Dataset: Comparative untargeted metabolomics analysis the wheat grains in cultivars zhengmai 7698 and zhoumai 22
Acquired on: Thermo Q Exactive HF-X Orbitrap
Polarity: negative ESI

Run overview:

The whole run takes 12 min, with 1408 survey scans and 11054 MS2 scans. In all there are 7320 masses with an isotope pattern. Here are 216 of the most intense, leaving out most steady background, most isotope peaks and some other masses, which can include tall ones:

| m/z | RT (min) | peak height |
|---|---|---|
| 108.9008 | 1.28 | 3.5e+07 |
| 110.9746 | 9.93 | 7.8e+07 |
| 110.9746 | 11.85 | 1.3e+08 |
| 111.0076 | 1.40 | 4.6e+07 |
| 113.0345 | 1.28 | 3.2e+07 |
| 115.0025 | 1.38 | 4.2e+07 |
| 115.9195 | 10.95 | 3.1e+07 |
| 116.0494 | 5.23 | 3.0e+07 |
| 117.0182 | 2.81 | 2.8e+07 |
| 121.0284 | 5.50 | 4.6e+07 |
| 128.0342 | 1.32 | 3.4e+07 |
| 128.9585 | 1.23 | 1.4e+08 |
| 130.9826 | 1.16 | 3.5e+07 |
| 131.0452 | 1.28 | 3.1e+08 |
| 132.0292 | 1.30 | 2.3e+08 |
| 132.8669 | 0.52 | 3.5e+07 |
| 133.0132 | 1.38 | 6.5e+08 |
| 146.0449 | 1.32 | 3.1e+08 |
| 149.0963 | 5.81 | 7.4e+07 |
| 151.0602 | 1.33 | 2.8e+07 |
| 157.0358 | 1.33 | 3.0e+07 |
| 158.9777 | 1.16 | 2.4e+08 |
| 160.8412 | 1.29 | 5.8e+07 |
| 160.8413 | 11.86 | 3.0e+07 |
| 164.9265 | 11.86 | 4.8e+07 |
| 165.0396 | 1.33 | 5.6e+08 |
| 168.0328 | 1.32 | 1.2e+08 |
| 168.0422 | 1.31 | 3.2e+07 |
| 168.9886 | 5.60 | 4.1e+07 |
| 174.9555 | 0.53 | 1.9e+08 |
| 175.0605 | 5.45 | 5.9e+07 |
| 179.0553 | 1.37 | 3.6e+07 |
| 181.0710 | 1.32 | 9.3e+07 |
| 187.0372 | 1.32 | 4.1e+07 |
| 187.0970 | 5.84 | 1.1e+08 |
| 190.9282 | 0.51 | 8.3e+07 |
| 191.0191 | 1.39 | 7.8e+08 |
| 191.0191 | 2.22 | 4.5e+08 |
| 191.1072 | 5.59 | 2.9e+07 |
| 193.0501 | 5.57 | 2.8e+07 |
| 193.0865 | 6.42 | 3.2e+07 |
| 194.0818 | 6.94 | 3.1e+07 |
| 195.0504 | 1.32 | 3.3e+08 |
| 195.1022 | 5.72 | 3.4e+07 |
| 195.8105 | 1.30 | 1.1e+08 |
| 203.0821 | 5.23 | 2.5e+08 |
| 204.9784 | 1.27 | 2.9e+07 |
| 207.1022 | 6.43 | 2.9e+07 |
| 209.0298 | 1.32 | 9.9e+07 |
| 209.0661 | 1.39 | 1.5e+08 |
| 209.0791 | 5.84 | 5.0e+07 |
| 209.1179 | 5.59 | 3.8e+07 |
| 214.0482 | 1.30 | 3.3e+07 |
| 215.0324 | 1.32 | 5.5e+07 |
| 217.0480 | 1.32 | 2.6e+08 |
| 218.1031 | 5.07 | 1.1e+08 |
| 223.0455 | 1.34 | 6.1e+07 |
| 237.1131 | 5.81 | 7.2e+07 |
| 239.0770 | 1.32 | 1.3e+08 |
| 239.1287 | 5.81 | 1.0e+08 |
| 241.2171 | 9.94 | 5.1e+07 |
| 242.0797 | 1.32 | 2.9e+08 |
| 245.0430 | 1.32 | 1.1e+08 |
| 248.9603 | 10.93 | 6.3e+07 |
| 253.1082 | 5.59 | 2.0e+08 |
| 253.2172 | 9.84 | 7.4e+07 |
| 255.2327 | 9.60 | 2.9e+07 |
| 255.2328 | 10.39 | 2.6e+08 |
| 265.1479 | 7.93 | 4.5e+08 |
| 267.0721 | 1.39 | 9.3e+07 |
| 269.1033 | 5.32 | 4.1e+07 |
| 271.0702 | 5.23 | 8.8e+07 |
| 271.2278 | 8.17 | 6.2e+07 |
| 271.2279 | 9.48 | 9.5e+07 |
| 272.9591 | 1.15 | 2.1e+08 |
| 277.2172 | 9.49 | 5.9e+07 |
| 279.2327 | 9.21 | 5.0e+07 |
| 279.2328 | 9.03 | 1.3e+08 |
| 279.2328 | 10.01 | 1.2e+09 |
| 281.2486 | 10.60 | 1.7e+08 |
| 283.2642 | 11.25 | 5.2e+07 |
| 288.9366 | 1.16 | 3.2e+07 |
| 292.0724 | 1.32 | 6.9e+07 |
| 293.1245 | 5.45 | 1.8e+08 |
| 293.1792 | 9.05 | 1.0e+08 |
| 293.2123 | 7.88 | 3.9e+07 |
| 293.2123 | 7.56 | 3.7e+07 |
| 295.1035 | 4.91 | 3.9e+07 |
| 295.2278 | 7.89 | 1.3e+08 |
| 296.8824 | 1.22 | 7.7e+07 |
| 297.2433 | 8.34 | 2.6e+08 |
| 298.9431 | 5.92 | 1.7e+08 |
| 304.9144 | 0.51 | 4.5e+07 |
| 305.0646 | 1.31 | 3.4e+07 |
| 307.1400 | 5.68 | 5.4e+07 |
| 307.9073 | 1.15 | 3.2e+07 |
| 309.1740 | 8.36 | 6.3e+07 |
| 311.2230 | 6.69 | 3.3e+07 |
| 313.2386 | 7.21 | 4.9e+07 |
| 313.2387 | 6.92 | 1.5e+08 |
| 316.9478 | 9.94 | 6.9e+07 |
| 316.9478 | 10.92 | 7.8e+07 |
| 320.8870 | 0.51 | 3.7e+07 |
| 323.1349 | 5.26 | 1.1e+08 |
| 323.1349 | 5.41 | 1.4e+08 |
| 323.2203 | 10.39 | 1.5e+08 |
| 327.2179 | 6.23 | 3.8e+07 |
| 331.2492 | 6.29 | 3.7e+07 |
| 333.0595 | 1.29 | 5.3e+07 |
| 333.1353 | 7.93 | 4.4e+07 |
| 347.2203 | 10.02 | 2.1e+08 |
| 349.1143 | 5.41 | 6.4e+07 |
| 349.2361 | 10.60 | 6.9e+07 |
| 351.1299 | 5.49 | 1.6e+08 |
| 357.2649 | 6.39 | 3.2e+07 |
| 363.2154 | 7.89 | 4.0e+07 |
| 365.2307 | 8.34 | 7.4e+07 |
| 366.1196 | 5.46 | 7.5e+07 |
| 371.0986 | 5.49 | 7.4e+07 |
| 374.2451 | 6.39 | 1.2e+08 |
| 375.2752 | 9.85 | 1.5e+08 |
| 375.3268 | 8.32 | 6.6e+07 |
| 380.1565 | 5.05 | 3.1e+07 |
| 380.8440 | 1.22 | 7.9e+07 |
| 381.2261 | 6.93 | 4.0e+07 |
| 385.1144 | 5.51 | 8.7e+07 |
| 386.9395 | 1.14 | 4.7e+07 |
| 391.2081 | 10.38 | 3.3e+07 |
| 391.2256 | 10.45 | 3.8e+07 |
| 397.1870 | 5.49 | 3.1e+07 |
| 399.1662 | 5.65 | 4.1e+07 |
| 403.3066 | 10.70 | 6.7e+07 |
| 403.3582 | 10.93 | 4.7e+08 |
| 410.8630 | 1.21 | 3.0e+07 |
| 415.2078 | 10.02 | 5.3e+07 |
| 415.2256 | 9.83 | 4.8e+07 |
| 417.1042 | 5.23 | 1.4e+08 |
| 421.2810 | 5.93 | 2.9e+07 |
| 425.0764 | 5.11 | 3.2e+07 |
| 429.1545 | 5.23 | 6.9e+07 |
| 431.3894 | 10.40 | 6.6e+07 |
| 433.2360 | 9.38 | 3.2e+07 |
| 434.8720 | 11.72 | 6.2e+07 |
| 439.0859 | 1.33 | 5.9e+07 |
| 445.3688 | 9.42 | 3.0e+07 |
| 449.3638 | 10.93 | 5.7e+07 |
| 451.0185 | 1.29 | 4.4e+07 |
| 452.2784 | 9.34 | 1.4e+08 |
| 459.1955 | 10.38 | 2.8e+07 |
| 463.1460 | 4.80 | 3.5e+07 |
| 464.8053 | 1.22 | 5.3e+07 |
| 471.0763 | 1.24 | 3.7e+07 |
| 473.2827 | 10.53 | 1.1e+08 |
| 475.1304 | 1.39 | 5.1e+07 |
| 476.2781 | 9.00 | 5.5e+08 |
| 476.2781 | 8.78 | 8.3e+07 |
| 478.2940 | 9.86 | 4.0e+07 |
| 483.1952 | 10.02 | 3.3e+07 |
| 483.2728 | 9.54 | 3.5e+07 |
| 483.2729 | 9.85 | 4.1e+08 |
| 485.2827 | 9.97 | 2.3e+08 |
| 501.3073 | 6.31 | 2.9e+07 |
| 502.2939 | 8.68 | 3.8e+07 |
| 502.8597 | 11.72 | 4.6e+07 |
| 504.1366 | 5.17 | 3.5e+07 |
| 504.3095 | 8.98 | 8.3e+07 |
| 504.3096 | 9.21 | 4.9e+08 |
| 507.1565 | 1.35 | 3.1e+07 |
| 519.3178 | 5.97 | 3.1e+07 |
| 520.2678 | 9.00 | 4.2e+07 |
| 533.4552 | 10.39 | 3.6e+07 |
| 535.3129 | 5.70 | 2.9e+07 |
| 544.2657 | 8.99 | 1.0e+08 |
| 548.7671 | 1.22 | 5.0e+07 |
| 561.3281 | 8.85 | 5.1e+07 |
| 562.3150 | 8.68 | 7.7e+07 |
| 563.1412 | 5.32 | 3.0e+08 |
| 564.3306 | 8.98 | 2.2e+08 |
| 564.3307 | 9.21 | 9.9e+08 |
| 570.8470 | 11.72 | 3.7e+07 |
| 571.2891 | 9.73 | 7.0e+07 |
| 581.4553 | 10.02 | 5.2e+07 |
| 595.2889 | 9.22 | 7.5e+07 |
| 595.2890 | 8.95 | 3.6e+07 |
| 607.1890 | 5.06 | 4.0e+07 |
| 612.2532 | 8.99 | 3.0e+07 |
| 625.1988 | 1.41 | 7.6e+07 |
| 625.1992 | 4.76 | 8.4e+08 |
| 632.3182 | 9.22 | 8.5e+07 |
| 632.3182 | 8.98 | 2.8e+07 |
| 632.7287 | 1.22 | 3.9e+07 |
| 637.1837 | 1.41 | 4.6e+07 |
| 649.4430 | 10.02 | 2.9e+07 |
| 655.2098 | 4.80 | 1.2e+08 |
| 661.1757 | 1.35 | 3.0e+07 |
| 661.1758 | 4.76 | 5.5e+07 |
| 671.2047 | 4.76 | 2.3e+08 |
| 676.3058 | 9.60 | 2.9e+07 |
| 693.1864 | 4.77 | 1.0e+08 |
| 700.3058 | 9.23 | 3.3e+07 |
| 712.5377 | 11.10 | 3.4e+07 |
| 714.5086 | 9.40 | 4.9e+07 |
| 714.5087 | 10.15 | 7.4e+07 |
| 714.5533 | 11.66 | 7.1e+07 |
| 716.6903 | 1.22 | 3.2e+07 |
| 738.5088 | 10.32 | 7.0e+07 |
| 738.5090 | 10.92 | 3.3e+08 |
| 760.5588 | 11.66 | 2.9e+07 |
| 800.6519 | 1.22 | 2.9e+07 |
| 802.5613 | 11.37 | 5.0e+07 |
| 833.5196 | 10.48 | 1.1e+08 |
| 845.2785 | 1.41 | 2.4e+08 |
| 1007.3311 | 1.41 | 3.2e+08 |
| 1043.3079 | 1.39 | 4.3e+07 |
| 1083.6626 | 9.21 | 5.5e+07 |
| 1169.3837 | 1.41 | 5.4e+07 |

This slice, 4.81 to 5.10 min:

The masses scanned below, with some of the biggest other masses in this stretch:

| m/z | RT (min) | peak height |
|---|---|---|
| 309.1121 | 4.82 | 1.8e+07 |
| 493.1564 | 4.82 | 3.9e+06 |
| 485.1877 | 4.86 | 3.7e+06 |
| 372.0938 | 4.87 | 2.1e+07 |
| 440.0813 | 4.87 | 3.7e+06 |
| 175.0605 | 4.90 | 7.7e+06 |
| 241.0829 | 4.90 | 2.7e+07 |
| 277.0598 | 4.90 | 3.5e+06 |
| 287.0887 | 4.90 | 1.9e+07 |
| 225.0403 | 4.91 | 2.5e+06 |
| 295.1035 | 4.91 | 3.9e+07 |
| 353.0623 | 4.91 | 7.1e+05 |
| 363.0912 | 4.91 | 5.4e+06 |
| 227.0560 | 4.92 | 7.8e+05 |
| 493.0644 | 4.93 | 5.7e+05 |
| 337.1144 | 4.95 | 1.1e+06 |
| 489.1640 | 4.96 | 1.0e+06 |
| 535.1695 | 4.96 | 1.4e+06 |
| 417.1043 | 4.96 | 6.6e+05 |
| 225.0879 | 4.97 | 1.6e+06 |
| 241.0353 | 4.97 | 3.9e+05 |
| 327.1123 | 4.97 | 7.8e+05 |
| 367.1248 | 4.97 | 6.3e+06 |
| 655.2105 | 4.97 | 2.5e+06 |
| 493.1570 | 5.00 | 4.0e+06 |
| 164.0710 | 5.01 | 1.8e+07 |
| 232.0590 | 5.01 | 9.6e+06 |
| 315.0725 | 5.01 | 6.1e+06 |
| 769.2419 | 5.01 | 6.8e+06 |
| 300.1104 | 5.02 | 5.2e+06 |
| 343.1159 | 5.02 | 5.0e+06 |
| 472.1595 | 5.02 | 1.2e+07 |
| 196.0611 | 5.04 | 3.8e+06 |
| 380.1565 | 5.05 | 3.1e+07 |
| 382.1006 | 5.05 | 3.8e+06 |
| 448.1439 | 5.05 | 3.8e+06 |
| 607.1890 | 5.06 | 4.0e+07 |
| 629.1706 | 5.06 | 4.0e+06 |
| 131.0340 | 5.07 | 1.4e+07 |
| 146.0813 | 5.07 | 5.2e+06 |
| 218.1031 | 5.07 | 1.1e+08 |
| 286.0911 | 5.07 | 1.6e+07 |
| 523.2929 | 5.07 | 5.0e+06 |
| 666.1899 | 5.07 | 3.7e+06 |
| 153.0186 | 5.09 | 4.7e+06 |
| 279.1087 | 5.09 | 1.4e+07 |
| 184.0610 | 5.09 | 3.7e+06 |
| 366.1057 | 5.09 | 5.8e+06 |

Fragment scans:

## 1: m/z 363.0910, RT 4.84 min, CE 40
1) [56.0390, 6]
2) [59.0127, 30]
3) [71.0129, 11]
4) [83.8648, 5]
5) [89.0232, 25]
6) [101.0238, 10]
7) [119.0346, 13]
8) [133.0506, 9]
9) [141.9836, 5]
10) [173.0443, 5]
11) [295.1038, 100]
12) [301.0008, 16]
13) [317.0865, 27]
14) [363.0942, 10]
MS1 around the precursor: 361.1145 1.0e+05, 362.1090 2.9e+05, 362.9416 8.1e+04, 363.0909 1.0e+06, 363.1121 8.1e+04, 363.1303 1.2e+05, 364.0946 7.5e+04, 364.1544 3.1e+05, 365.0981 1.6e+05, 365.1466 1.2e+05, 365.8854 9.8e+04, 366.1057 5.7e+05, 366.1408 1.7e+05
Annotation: Ion formula C12H20NaO11-; adduct and structure open. Another ion of the same compound would help confirm this.

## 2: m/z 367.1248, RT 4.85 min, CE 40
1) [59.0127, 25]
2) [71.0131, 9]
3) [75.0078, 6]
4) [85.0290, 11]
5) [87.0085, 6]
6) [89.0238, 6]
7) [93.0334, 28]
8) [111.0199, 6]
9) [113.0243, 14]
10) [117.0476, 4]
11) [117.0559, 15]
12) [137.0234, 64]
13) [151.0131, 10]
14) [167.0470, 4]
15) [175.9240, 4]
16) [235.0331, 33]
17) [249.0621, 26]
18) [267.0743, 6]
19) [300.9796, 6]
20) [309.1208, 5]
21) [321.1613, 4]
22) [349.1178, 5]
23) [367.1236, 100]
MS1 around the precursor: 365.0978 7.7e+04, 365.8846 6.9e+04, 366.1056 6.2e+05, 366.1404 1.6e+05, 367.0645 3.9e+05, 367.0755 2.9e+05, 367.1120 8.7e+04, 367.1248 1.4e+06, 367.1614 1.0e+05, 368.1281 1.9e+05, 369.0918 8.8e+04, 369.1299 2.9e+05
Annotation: Best ion formula, uncertain: C14H23O11-.
Annotated peaks:
- 59.0127 C2H3O2-
- 71.0131 C3H3O2-
- 75.0078 C2H3O3-
- 85.0290 C4H5O2-
- 87.0085 C3H3O3-
- 89.0238 C3H5O3-
- 93.0334 C6H5O-
- 113.0243 C5H5O3-
- 117.0559 C5H9O3-
- 137.0234 C7H5O3-
- 367.1236 C14H23O11- (precursor)

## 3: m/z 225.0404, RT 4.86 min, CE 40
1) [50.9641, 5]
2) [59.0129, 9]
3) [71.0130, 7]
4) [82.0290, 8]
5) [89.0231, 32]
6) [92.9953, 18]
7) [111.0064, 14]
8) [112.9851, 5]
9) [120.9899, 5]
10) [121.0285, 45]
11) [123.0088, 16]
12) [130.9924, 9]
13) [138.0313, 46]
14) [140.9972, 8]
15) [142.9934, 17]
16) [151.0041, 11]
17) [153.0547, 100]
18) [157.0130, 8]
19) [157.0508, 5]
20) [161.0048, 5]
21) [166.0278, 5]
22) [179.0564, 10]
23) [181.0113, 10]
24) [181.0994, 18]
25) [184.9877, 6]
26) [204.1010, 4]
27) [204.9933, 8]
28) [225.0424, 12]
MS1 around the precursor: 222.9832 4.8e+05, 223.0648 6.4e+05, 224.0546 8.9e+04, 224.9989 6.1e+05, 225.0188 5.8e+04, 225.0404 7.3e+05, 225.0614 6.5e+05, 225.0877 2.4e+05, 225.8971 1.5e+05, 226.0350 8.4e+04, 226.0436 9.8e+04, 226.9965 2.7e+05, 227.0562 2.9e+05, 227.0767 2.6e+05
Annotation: Ion formula C10H9O6-; adduct and structure open.
Annotated peaks:
- 59.0129 C2H3O2-
- 71.0130 C3H3O2-
- 89.0231 C3H5O3-
- 121.0285 C7H5O2-
- 138.0313 C7H6O3-•
- 153.0547 C8H9O3- (C2O3 lost)
- 157.0130 C6H5O5- (C4H4O lost)

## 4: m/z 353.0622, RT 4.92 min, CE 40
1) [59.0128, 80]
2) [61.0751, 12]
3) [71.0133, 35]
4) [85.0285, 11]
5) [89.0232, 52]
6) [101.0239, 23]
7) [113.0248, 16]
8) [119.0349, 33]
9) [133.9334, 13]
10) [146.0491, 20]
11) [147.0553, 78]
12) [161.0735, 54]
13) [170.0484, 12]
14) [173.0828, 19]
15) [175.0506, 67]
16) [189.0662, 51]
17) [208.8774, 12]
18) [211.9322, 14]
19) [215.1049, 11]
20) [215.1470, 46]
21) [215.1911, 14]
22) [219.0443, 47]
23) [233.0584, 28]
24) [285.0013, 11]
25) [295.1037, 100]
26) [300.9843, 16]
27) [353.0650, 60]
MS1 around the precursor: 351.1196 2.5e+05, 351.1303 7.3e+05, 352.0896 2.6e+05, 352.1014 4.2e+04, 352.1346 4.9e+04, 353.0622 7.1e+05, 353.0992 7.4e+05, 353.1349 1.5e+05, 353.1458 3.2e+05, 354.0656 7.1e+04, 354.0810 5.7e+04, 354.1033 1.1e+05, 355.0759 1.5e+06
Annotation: No annotation. The spectrum may be mixed.

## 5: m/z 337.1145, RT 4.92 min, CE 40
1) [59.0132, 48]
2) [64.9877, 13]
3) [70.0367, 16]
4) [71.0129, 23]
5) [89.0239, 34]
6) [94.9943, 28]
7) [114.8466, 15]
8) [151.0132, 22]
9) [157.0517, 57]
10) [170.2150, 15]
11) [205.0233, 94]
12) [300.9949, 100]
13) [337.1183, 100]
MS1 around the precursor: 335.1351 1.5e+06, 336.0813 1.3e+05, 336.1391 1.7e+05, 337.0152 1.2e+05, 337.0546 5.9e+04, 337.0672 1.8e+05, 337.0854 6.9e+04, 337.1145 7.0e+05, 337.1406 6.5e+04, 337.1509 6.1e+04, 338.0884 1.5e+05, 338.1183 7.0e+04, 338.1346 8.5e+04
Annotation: Unassigned.

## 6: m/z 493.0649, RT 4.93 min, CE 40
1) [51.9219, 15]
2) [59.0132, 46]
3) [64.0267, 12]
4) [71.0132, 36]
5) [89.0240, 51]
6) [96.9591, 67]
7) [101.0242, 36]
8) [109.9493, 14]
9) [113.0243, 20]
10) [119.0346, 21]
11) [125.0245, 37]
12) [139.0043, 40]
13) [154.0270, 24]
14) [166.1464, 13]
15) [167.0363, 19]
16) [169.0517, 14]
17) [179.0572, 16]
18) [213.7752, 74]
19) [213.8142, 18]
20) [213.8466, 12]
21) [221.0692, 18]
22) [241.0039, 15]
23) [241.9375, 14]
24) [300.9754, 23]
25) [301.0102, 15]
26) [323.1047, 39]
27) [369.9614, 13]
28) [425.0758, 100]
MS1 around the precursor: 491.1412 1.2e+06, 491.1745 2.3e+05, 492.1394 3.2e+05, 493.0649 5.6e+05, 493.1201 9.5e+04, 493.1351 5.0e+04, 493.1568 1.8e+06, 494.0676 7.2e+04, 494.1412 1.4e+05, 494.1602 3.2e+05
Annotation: Unknown. The spectrum may be mixed.

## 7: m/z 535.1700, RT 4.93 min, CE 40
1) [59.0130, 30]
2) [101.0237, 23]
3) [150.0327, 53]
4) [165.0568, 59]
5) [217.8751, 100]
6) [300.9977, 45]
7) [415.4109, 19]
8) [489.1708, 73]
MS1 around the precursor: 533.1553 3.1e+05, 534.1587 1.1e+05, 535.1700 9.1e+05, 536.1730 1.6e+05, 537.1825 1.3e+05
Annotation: No confident match or formula.

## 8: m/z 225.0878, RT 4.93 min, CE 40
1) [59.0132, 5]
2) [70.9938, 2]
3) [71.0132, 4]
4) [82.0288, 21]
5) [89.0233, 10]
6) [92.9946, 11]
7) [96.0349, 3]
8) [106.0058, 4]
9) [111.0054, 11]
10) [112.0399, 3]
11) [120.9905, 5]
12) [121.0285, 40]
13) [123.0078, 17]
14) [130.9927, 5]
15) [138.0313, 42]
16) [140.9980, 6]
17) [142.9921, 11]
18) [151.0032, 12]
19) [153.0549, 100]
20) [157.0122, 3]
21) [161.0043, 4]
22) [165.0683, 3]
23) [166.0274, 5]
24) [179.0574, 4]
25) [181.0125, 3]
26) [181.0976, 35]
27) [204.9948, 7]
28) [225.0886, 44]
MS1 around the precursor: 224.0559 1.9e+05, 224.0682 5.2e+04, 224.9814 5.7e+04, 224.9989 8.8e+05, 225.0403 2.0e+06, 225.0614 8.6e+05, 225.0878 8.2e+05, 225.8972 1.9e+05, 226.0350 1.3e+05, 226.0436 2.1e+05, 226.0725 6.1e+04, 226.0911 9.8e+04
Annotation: Best ion formula, uncertain: C10H13N2O4-. This spectrum alone may not be enough to confirm it. The spectrum may be mixed.
Possible structures for C10H14N2O4 [M-H]- (probability):
- Cyclo(Pro-Glu), O=C(O)CCC1NC(=O)C2CCCN2C1=O: 0.35
- none of these: 0.65
Annotated peaks:
- 59.0132 C2H3O2-
- 71.0132 C3H3O2-
- 82.0288 C4H4NO-
- 89.0233 C3H5O3-
- 121.0285 C7H5O2-
- 138.0313 C7H6O3-•
- 153.0549 C8H9O3- (C2H4N2O lost)
- 181.0976 C9H13N2O2- (CO2 lost)
- 225.0886 C10H13N2O4- (precursor)

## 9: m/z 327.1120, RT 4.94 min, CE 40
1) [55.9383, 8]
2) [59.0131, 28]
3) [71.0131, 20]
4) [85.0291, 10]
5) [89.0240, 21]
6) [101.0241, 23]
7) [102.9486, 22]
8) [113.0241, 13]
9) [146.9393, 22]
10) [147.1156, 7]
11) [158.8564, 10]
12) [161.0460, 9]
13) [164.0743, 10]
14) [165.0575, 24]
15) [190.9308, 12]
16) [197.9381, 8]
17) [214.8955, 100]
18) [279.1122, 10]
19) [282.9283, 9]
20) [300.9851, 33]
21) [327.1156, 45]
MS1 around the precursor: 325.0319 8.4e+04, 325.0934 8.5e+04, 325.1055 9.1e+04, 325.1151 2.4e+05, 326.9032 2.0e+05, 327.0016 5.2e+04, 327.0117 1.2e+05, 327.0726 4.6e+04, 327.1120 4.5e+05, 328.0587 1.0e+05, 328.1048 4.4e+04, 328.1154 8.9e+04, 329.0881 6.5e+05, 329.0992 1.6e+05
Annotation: Best ion formula, uncertain: C12H23O8S-. A better scan would help confirm this. Some main peaks are unassigned, so the spectrum may be mixed.

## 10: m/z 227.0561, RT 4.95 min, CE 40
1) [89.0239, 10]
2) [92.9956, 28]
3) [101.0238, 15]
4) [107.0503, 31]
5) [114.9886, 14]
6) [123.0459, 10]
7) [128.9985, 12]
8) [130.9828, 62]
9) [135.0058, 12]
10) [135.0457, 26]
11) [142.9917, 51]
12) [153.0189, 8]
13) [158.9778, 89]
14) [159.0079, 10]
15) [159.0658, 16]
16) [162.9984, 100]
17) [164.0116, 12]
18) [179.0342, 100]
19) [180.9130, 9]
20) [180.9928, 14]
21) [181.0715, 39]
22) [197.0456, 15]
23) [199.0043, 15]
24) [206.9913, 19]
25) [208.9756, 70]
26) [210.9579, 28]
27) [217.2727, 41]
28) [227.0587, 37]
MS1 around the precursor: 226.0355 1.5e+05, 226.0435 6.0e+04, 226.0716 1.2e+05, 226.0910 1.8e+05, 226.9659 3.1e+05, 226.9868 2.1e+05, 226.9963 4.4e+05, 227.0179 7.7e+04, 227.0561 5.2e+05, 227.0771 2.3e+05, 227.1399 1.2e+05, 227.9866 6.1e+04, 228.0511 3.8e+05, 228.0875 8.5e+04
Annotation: Not annotated. The spectrum may be mixed.

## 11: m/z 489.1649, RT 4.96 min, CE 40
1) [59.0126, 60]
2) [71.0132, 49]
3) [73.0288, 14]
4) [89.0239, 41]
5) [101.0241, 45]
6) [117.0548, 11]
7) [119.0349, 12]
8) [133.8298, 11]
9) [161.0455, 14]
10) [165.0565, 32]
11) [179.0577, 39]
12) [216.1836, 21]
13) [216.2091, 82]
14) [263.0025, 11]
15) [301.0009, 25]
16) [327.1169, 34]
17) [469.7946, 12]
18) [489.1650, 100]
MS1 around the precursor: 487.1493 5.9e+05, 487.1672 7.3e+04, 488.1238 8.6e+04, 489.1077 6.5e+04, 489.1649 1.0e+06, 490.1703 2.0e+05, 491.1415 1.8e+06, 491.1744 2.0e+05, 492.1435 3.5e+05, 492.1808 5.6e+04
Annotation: Unknown.

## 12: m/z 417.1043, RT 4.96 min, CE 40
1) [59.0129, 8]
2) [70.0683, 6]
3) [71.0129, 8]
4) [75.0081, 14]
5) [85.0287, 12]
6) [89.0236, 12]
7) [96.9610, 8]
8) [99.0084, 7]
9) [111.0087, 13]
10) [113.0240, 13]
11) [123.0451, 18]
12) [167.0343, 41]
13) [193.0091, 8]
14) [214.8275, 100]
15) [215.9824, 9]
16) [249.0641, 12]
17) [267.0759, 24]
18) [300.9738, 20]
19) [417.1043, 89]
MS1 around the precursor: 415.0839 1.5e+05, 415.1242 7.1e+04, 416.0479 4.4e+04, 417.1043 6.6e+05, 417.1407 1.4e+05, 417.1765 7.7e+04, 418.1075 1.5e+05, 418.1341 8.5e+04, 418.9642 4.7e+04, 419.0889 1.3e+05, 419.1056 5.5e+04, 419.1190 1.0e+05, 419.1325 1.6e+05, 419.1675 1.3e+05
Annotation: No confident match or formula.

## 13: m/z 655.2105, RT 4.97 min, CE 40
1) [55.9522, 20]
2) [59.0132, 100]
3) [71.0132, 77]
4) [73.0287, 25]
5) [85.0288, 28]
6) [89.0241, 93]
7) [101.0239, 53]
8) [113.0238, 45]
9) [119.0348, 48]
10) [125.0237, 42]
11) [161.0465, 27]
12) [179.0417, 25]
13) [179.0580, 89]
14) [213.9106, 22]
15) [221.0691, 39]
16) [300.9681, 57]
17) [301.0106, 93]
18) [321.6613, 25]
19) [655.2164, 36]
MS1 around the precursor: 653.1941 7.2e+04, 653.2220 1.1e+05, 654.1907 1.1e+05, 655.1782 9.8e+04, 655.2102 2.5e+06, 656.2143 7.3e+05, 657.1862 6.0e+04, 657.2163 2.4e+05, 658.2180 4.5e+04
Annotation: Best ion formula, uncertain: C26H39O19-.
Annotated peaks:
- 59.0132 C2H3O2-
- 71.0132 C3H3O2-
- 73.0287 C3H5O2-
- 85.0288 C4H5O2-
- 89.0241 C3H5O3-
- 101.0239 C4H5O3-
- 113.0238 C5H5O3-
- 119.0348 C4H7O4-
- 125.0237 C6H5O3-

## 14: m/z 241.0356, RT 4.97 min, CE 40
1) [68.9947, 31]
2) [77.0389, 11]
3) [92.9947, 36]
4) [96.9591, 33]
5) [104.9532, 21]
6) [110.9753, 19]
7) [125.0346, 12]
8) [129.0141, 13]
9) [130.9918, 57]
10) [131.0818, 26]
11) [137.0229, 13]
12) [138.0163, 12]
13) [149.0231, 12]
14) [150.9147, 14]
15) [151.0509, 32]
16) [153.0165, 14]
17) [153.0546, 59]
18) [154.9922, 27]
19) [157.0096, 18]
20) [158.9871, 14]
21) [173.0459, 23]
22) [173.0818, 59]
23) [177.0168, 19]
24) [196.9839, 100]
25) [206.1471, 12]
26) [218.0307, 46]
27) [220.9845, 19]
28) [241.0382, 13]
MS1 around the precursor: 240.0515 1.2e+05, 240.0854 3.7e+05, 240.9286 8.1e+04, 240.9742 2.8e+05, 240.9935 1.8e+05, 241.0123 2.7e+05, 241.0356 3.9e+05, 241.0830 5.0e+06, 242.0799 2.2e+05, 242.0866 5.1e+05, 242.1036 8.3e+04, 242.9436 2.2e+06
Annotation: Unassigned. The spectrum may be mixed.

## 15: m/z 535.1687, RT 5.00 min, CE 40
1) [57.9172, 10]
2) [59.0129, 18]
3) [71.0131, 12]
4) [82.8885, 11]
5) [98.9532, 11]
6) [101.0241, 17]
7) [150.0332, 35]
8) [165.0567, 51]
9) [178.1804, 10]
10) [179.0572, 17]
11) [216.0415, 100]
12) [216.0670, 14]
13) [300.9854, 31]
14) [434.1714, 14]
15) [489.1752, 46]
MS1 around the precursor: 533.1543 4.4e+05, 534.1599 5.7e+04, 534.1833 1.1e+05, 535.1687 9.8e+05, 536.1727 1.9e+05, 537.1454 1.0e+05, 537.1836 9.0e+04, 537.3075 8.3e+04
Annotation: Ion formula C22H31O15-; adduct and structure open. A better scan would help confirm this.

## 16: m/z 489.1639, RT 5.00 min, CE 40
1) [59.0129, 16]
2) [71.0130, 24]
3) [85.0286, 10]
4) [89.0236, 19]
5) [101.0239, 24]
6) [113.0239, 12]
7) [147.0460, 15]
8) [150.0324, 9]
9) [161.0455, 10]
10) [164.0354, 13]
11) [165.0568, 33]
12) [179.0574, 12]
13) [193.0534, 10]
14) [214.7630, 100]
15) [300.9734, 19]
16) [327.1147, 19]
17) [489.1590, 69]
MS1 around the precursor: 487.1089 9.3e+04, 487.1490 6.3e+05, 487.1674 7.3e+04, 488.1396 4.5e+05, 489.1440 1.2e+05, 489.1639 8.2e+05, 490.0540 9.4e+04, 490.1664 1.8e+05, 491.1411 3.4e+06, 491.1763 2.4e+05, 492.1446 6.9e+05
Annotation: Precursor loses C12H20O10 to 165.0568.

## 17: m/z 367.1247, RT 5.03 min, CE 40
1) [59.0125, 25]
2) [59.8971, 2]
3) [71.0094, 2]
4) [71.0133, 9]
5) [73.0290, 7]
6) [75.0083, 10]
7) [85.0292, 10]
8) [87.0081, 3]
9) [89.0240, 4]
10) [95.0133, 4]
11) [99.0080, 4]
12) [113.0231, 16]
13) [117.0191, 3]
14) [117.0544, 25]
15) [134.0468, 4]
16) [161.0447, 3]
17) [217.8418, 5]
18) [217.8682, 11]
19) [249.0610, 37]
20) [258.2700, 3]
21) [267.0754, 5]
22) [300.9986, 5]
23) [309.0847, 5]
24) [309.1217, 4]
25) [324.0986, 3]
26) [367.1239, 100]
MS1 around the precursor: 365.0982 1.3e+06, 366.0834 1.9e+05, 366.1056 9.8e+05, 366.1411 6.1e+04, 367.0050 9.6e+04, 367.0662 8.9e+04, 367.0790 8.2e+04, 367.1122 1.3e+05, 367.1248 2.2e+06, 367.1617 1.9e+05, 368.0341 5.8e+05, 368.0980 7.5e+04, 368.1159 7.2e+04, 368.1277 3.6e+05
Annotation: Ion formula C14H23O11-; adduct and structure open.
Annotated peaks:
- 59.0125 C2H3O2-
- 71.0133 C3H3O2-
- 73.0290 C3H5O2-
- 75.0083 C2H3O3-
- 85.0292 C4H5O2-
- 87.0081 C3H3O3-
- 89.0240 C3H5O3-
- 95.0133 C5H3O2-
- 99.0080 C4H3O3-
- 113.0231 C5H5O3-
- 117.0191 C4H5O4-
- 117.0544 C5H9O3-
- 161.0447 C6H9O5-
- 367.1239 C14H23O11- (precursor)

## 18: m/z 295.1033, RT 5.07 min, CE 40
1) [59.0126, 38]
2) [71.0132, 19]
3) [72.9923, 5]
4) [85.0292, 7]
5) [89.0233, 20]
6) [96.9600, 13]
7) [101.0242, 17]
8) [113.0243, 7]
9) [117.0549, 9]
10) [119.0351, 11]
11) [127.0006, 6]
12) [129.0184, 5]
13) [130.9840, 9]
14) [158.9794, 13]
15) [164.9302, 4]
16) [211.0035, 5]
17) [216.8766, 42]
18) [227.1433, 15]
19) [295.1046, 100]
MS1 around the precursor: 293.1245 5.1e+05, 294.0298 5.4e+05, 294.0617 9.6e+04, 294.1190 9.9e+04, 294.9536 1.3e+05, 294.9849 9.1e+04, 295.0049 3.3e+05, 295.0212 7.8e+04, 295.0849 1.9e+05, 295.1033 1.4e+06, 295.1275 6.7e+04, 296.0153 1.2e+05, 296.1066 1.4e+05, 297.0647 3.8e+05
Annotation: No confident match or formula.

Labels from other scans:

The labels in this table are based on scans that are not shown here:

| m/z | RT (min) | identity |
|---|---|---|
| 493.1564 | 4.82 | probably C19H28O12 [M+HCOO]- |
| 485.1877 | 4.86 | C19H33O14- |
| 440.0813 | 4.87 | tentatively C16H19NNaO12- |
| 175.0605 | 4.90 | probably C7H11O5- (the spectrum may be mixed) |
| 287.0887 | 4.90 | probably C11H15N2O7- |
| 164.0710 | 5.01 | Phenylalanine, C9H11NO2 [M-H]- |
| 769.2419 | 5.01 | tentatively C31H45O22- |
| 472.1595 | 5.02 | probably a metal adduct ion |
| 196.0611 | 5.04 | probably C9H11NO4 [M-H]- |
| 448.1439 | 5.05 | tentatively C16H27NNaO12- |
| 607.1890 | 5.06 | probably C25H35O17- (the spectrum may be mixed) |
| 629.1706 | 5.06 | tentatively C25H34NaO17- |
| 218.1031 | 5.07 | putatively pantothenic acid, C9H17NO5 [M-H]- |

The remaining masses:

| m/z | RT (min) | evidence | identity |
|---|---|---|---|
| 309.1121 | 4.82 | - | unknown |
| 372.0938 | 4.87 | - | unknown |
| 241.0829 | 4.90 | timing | probably [M-H]- of the molecule that gives 287.0887 (C10H14N2O5) |
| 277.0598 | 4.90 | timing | probably [M+Cl]- of the molecule that gives 287.0887 (C10H14N2O5) |
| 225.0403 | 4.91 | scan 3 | C10H9O6- |
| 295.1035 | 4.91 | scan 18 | unknown |
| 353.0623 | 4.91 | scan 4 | unknown |
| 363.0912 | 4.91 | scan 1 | probably C12H20NaO11- |
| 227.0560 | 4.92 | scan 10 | unknown |
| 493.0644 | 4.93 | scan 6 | unknown |
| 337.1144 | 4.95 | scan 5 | unknown |
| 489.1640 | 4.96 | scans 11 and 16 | unknown |
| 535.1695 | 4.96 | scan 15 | probably C22H31O15- |
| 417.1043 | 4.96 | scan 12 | unknown |
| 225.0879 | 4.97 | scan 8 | tentatively C10H13N2O4- (the spectrum may be mixed) |
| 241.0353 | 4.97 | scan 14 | unknown |
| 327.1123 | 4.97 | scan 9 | tentatively C12H23O8S- (the spectrum may be mixed) |
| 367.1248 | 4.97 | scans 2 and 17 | tentatively C14H23O11- |
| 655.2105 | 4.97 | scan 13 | tentatively C26H39O19- |
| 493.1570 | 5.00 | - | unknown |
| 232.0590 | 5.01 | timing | probably [M-H+HCOONa]- of the molecule that gives 164.0710 (Phenylalanine) |
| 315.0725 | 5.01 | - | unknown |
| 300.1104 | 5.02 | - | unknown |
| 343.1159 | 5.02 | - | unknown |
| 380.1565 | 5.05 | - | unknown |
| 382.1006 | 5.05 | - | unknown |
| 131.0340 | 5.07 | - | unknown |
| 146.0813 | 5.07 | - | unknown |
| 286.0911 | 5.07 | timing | probably [M-H+HCOONa]- of the molecule that gives 218.1031 (putatively pantothenic acid) |
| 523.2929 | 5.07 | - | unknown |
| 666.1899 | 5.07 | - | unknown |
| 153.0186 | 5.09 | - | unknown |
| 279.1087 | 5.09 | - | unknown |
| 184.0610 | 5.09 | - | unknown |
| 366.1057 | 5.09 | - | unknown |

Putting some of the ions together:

- At 4.90 min, 3 masses probably come from one molecule, C10H14N2O5: 287.0887 [M+HCOO]-, 241.0829 [M-H]- and 277.0598 [M+Cl]-.
- At 5.01 min, 2 masses probably come from one molecule, Phenylalanine (C9H11NO2): 164.0710 [M-H]- and 232.0590 [M-H+HCOONa]-.
- At 5.07 min, 2 masses probably come from one molecule, putatively pantothenic acid (C9H17NO5): 218.1031 [M-H]- and 286.0911 [M-H+HCOONa]-.